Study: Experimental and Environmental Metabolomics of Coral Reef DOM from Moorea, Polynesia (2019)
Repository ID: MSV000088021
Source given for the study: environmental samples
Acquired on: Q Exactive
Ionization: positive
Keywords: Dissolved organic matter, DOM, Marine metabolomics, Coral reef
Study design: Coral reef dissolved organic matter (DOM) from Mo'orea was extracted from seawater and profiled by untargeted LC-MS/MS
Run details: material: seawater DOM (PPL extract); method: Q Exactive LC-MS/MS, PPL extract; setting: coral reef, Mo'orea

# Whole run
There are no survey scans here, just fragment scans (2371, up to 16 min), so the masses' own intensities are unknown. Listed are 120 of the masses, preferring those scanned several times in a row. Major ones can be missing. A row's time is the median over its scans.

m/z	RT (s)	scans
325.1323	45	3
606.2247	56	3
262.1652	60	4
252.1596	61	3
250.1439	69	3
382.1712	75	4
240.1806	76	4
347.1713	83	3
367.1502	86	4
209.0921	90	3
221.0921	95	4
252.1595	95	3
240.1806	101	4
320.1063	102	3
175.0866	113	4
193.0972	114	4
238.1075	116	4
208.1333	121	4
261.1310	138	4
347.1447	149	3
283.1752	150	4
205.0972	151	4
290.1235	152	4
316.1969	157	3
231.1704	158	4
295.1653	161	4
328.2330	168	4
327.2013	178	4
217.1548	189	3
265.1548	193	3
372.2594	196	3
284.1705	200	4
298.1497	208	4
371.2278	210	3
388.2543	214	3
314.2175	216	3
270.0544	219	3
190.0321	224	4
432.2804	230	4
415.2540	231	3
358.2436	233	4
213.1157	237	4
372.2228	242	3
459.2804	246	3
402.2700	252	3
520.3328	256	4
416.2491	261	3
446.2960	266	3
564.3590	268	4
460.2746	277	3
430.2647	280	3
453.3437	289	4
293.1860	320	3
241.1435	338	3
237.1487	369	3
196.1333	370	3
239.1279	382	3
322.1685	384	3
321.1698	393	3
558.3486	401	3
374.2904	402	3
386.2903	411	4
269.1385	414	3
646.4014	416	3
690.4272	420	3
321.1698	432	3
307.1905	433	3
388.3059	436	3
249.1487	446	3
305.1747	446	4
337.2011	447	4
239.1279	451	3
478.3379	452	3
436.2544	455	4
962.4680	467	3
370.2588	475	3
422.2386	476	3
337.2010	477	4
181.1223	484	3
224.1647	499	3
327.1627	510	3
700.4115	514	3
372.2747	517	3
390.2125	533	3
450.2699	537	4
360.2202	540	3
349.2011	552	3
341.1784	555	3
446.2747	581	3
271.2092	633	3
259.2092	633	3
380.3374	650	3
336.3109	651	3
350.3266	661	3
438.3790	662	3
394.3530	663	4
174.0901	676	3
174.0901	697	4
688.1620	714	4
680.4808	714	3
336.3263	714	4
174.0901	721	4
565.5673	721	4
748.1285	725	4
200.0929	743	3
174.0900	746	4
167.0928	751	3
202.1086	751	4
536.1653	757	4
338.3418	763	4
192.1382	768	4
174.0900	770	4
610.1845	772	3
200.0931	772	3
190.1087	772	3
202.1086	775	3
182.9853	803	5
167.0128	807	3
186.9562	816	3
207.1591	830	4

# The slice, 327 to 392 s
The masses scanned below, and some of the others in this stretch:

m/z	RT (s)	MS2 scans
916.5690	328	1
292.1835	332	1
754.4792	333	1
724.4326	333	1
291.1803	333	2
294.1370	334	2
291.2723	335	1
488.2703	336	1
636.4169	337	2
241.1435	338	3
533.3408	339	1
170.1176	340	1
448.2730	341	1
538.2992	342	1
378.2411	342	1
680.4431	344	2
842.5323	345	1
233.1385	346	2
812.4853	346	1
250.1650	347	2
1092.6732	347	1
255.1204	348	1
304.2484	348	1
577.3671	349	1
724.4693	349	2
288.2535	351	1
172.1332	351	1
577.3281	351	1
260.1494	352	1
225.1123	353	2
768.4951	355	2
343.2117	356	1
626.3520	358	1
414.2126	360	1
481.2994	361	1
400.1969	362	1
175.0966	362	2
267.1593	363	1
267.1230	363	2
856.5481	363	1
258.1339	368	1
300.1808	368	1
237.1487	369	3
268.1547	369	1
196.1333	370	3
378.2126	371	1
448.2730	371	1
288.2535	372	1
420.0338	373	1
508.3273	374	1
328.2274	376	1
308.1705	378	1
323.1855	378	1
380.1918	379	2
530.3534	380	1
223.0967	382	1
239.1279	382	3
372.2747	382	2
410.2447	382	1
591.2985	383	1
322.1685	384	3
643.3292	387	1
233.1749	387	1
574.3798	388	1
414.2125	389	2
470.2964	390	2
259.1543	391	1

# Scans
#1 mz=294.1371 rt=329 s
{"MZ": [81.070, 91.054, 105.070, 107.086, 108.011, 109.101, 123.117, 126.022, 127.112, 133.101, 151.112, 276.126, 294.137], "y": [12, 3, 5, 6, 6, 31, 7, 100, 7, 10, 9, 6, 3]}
Assigned ions: 151.112 C10H15O+, 133.101 C10H13+, 127.112 C8H15O+, 126.022 C2H8NO3S+, 109.101 C8H13+, 81.070 C6H9+. Tentatively the lipid FA 10:1;O amide of taurine (C12H23NO5S, [M+H]+). Confidence 0.53.

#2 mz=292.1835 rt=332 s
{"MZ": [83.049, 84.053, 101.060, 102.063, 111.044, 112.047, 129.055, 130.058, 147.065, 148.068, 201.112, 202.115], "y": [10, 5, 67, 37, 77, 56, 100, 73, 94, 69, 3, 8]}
Likely formula C14H26O6 ([M+H]+, ion C14H27O6+). Confidence 0.91. Likely class: Fatty Acyls. The selected precursor is its M+1 isotope peak.

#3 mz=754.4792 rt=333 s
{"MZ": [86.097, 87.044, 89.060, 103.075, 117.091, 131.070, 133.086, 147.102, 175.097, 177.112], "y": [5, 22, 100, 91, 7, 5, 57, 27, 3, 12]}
Peaks explained: 103.075 C5H11O2+, 89.060 C4H9O2+. Likely formula C33H68O17 ([M+NH4]+, ion C33H72NO17+). Confidence 0.94. Likely class: Organooxygen compounds.
Possible structures for C33H68O17 [M+NH4]+ (probability):
- COCCOCCOCCOCCOCCOCCOCCOCCOCCOCCOCCOCCOCCOCCOCCOCCO 0.48
- other 0.52

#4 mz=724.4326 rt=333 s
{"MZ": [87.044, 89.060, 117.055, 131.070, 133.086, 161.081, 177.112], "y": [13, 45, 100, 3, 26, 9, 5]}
Likely formula C31H62O17 ([M+NH4]+, ion C31H66NO17+). Confidence 0.96. Likely class: Carboxylic acids and derivatives.
Possible structures for C31H62O17 [M+NH4]+ (probability):
- COC(=O)COCCOCCOCCOCCOCCOCCOCCOCCOCCOCCOCCOCCOCCOCCO 0.44
- O=C(O)CCOCCOCCOCCOCCOCCOCCOCCOCCOCCOCCOCCOCCOCCOCCO 0.09
- other 0.47

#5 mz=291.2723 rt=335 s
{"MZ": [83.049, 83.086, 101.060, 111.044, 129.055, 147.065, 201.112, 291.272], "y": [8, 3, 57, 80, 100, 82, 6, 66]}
Best ion formula, uncertain: C16H36NO3+. The selected precursor is its M+1 isotope peak.

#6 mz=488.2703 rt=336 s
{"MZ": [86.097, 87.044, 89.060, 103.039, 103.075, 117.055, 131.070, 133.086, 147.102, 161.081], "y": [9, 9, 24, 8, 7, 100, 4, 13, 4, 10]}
Likely formula C20H38O12 ([M+NH4]+, ion C20H42NO12+). Confidence 0.94. Likely class: Carboxylic acids and derivatives.

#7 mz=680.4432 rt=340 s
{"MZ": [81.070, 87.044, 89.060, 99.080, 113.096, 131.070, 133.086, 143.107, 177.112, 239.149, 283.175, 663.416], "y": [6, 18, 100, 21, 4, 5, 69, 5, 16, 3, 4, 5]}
Likely formula C30H62O15 ([M+NH4]+, ion C30H66NO15+). Confidence 0.86. Likely class: Organooxygen compounds.
Possible structures for C30H62O15 [M+NH4]+ (probability):
- CCOCCOCCOCCOCCOCCOCCOCCOCCOCCOCCOCCOCCOCCOCCO 0.43
- OCCOCCOCCOCCOCCOCCOCCCCOCCOCCOCCOCCOCCOCCOCCO 0.17
- other 0.40

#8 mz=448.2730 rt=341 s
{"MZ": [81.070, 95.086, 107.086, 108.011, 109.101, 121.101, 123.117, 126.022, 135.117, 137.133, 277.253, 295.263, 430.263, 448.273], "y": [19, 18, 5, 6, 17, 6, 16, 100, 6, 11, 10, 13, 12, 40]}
Ion formula C22H42NO6S+; adduct and structure open. Confidence 0.95.

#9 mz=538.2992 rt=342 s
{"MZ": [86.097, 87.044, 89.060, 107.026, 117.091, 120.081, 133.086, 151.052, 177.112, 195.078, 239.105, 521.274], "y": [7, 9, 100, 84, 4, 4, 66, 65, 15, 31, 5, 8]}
Assigned product ions: 107.026 C4H8ClO+, 89.060 C4H9O2+. Likely formula C22H45ClO11 ([M+NH4]+, ion C22H49ClNO11+). Confidence 0.96. Likely class: Organooxygen compounds.
Possible structures for C22H45ClO11 [M+NH4]+ (probability):
- OCCOCCOCCOCCOCCOCCOCCOCCOCCOCCOCCCl 0.46
- other 0.54

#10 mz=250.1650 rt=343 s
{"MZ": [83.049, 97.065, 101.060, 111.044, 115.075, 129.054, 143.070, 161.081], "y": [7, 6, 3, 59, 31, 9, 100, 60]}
Likely formula C11H20O5 ([M+NH4]+, ion C11H24NO5+). Confidence 0.99.
Possible structures for C11H20O5 [M+NH4]+ (probability):
- 7-(4-hydroxybutoxy)-7-oxoheptanoic acid, O=C(O)CCCCCC(=O)OCCCCO 0.11
- 6-O-(4-hydroxybutyl) 1-O-methyl hexanedioate, COC(=O)CCCCC(=O)OCCCCO 0.08
- other 0.81

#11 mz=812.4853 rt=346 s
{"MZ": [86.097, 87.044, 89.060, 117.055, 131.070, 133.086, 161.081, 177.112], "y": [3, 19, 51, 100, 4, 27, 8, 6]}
Fragments: 117.055 C5H9O3+, 89.060 C4H9O2+. [M+NH4]+ of C35H70O19; best candidate, uncertain: COC(=O)COCCOCCOCCOCCOCCOCCOCCOCCOCCOCCOCCOCCOCCOCCOCCOCCO. Confidence 0.64. Likely class: Carboxylic acids and derivatives.
Possible structures for C35H70O19 [M+NH4]+ (probability):
- COC(=O)COCCOCCOCCOCCOCCOCCOCCOCCOCCOCCOCCOCCOCCOCCOCCOCCO 0.64
- O=C(O)CCOCCOCCOCCOCCOCCOCCOCCOCCOCCOCCOCCOCCOCCOCCOCCOCCO 0.04
- other 0.32

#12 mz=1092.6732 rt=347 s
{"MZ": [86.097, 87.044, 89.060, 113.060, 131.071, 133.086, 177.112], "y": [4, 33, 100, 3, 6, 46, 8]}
Assigned ions: 177.112 C8H17O4+, 133.086 C6H13O3+, 89.060 C4H9O2+, 87.044 C4H7O2+. Likely OCCOCCOCCOCCOCCOCCOCCOCCOCCOCCOCCOCCOCCOCCOCCOCCOCCOCCOCCOCCOCCOCCOCCOCCO (C48H98O25, [M+NH4]+). Confidence 0.71.
Possible structures for C48H98O25 [M+NH4]+ (probability):
- OCCOCCOCCOCCOCCOCCOCCOCCOCCOCCOCCOCCOCCOCCOCCOCCOCCOCCOCCOCCOCCOCCOCCOCCO 0.71
- other 0.29

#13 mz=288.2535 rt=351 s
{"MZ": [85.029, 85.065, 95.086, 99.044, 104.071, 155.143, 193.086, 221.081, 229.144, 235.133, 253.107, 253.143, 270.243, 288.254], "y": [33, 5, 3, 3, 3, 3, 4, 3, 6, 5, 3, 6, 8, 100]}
Assigned ions: 270.243 C16H32NO2+, 85.065 C5H9O+, 85.029 C4H5O2+. Ion formula C16H34NO3+; adduct and structure open. Confidence 0.95.

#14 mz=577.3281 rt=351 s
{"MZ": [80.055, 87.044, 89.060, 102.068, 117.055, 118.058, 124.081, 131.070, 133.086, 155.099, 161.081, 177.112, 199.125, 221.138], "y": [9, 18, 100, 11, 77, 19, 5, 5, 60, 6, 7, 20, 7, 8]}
Best ion formula, uncertain: C24H50NO14+. The selected precursor is its M+1 isotope peak. Confidence 0.50.

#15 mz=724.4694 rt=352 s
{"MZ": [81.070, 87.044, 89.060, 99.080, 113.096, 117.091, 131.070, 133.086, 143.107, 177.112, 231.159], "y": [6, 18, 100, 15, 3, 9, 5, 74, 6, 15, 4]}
Assigned ions: 133.086 C6H13O3+, 89.060 C4H9O2+, 87.044 C4H7O2+. Best ion formula, uncertain: C32H70NO16+. Confidence 0.59.
Possible structures for C32H66O16 [M+NH4]+ (probability):
- OCCOCCOCCOCCOCCOCCOCCOCCCCOCCOCCOCCOCCOCCOCCOCCO (in silico) 0.11
- CCOCCOCCOCCOCCOCCOCCOCCOCCOCCOCCOCCOCCOCCOCCOCCO 0.04
- other 0.85

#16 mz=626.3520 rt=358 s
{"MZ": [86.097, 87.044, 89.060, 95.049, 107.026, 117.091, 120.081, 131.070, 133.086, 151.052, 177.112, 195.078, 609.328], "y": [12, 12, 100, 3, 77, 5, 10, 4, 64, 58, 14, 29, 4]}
Likely formula C26H53ClO13 ([M+NH4]+, ion C26H57ClNO13+). Confidence 0.97. Likely class: Organooxygen compounds.
Possible structures for C26H53ClO13 [M+NH4]+ (probability):
- OCCOCCOCCOCCOCCOCCOCCOCCOCCOCCOCCOCCOCCCl 0.43
- other 0.57

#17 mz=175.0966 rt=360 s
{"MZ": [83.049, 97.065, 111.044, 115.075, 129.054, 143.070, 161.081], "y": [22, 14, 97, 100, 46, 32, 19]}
Losses from the precursor: CH4O to 143.070, C2H6O to 129.054, C2H4O2 to 115.075. Likely Dimethyl adipate, COC(=O)CCCCC(=O)OC (C8H14O4, [M+H]+). Confidence 0.75. Likely class: Fatty Acyls.
Possible structures for C8H14O4 [M+H]+ (probability):
- Dimethyl adipate, COC(=O)CCCCC(=O)OC 0.75
- other 0.25

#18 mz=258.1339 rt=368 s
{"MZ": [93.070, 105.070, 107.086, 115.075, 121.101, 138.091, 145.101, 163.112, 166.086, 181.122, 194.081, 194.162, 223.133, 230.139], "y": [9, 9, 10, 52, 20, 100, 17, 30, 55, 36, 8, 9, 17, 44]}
Losses from the precursor: CO to 230.139. Best ion formula, uncertain: C12H20NO5+. Confidence 0.73.
Possible structures for C12H19NO5 [M+H]+ (probability):
- COC(=O)CCC1(CCC(=O)OC)CCC(=O)N1 0.38
- CC(=O)OC1CC2CC(OC(C)=O)C(C1O)N2C (in silico) 0.03
- other 0.59

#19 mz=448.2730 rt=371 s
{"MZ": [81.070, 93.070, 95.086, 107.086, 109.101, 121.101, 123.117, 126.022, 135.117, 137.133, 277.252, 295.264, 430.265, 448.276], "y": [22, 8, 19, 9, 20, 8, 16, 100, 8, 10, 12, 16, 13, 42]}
Ion formula C22H42NO6S+; adduct and structure open. Confidence 0.95.

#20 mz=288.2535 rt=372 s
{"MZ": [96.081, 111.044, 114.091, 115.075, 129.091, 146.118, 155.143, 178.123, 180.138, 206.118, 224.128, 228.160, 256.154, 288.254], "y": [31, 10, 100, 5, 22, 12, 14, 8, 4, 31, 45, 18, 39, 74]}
Likely formula C16H33NO3 ([M+H]+, ion C16H34NO3+). Confidence 0.74.

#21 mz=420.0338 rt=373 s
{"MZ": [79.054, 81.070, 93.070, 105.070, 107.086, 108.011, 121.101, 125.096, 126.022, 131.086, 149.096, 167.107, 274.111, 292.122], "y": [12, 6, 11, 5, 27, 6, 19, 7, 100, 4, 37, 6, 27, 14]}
Small ions: 149.096 C10H13O+, 121.101 C9H13+, 107.086 C8H11+, 93.070 C7H9+, 79.054 C6H7+.

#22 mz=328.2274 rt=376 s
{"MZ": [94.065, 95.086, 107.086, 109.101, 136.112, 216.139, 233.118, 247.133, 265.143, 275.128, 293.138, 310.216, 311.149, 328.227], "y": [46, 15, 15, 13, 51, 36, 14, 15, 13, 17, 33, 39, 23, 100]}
Fragments: 216.139 C14H18NO+, 136.112 C9H14N+, 95.086 C7H11+, 94.065 C6H8N+. Likely formula C21H29NO2 ([M+H]+, ion C21H30NO2+). Confidence 0.82.

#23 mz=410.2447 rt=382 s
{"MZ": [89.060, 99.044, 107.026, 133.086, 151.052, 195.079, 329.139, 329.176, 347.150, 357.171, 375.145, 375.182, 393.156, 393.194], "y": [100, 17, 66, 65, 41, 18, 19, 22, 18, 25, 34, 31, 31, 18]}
Small ions: 133.086 C6H13O3+, 99.044 C5H7O2+, 89.060 C4H9O2+.

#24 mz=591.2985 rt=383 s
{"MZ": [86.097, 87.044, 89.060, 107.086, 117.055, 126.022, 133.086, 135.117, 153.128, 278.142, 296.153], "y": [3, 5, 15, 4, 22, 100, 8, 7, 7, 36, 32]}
Small ions: 153.128 C10H17O+, 135.117 C10H15+, 133.086 C6H13O3+, 117.055 C5H9O3+, 89.060 C4H9O2+.

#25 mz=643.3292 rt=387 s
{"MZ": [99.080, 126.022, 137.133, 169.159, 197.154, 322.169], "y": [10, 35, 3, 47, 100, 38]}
Likely formula C14H27NO5S ([2M+H]+, ion C28H55N2O10S2+). Confidence 0.89. Likely class: Fatty Acyls. This ion alone may not settle the call.

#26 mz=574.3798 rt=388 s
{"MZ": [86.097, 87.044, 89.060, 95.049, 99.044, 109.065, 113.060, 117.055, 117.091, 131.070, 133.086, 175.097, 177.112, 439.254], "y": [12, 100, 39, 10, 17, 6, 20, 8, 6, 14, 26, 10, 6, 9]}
Likely formula C26H52O12 ([M+NH4]+, ion C26H56NO12+). Confidence 0.94.
Possible structures for C26H52O12 [M+NH4]+ (probability):
- CCCCOCCOCCOCCOCCOCCOCCOCCOCCOCCOCCOC(C)=O 0.11
- other 0.89

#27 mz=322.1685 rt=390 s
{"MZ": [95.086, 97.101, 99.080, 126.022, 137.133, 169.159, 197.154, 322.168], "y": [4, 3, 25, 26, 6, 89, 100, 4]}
Appears at about the same time as scan 25, and together they fit one molecule, C14H27NO5S, as [2M+H]+ there and [M+H]+ here. The ion is then C14H28NO5S+.

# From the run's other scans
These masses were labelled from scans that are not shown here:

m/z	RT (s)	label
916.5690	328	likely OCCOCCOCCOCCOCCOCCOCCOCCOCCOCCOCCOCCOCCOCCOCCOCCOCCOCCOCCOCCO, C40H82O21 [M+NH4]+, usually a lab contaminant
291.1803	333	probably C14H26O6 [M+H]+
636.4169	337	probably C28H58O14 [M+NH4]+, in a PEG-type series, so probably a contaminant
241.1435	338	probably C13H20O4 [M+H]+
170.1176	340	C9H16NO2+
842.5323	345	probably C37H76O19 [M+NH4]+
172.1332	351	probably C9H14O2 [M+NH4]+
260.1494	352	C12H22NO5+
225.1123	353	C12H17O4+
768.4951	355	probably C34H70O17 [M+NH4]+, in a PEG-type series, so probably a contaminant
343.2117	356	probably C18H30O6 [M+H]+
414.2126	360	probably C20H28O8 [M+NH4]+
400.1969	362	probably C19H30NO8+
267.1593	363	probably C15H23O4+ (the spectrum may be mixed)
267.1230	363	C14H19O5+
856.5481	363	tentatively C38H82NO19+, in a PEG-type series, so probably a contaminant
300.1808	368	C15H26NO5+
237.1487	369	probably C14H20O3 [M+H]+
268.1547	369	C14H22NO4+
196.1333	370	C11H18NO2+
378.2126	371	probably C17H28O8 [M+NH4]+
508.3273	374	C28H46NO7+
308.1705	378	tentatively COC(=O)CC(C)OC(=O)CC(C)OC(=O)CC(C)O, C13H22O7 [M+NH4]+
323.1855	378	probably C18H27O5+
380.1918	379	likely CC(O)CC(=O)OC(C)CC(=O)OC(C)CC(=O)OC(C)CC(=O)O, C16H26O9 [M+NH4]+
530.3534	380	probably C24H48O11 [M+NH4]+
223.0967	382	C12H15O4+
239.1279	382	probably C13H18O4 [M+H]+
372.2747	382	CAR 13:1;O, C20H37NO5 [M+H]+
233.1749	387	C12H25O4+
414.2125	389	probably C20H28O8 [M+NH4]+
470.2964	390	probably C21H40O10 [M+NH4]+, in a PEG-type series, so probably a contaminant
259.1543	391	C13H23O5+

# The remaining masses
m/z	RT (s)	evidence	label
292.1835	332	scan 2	perhaps an isotope peak of C14H27O6+
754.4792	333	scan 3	probably C33H68O17 [M+NH4]+, in a PEG-type series, so probably a contaminant
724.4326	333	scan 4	probably C31H62O17 [M+NH4]+, in a PEG-type series, so probably a contaminant
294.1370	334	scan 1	tentatively FA 10:1;O amide of taurine, C12H23NO5S [M+H]+
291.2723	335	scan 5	perhaps an isotope peak of C16H36NO3+
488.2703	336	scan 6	probably C20H38O12 [M+NH4]+
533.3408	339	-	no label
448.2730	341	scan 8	C22H42NO6S+
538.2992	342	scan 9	probably C22H45ClO11 [M+NH4]+
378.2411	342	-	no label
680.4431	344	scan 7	probably C30H62O15 [M+NH4]+, in a PEG-type series, so probably a contaminant
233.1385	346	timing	probably [M+H]+ of the molecule that gives 250.1650 (C11H20O5)
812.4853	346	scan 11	tentatively COC(=O)COCCOCCOCCOCCOCCOCCOCCOCCOCCOCCOCCOCCOCCOCCOCCOCCO, C35H70O19 [M+NH4]+, usually a lab contaminant
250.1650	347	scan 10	probably C11H20O5 [M+NH4]+
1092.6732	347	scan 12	likely OCCOCCOCCOCCOCCOCCOCCOCCOCCOCCOCCOCCOCCOCCOCCOCCOCCOCCOCCOCCOCCOCCOCCOCCO, C48H98O25 [M+NH4]+, usually a lab contaminant
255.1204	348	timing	probably [M+Na]+ of the molecule that gives 250.1650 (C11H20O5)
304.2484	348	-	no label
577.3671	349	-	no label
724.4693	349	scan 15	tentatively C32H70NO16+, in a PEG-type series, so probably a contaminant
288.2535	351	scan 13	C16H34NO3+
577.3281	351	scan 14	perhaps an isotope peak of C24H50NO14+
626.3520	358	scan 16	probably C26H53ClO13 [M+NH4]+
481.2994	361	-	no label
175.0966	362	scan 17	likely Dimethyl adipate, C8H14O4 [M+H]+, usually a lab contaminant
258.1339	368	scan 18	tentatively C12H20NO5+
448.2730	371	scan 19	C22H42NO6S+
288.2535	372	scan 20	probably C16H33NO3 [M+H]+
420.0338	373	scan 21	no label
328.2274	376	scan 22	probably C21H29NO2 [M+H]+
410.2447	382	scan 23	no label
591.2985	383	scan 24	no label
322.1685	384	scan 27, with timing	probably [M+H]+ of the molecule that gives 643.3292 (C14H27NO5S)
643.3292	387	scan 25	probably C14H27NO5S [2M+H]+
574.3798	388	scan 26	probably C26H52O12 [M+NH4]+

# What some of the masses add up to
- At 347 s, 3 masses probably come from one molecule, C11H20O5: 250.1650 [M+NH4]+, 233.1385 [M+H]+ and 255.1204 [M+Na]+.
- At 387 s, 2 masses probably come from one molecule, C14H27NO5S: 643.3292 [2M+H]+ and 322.1685 [M+H]+.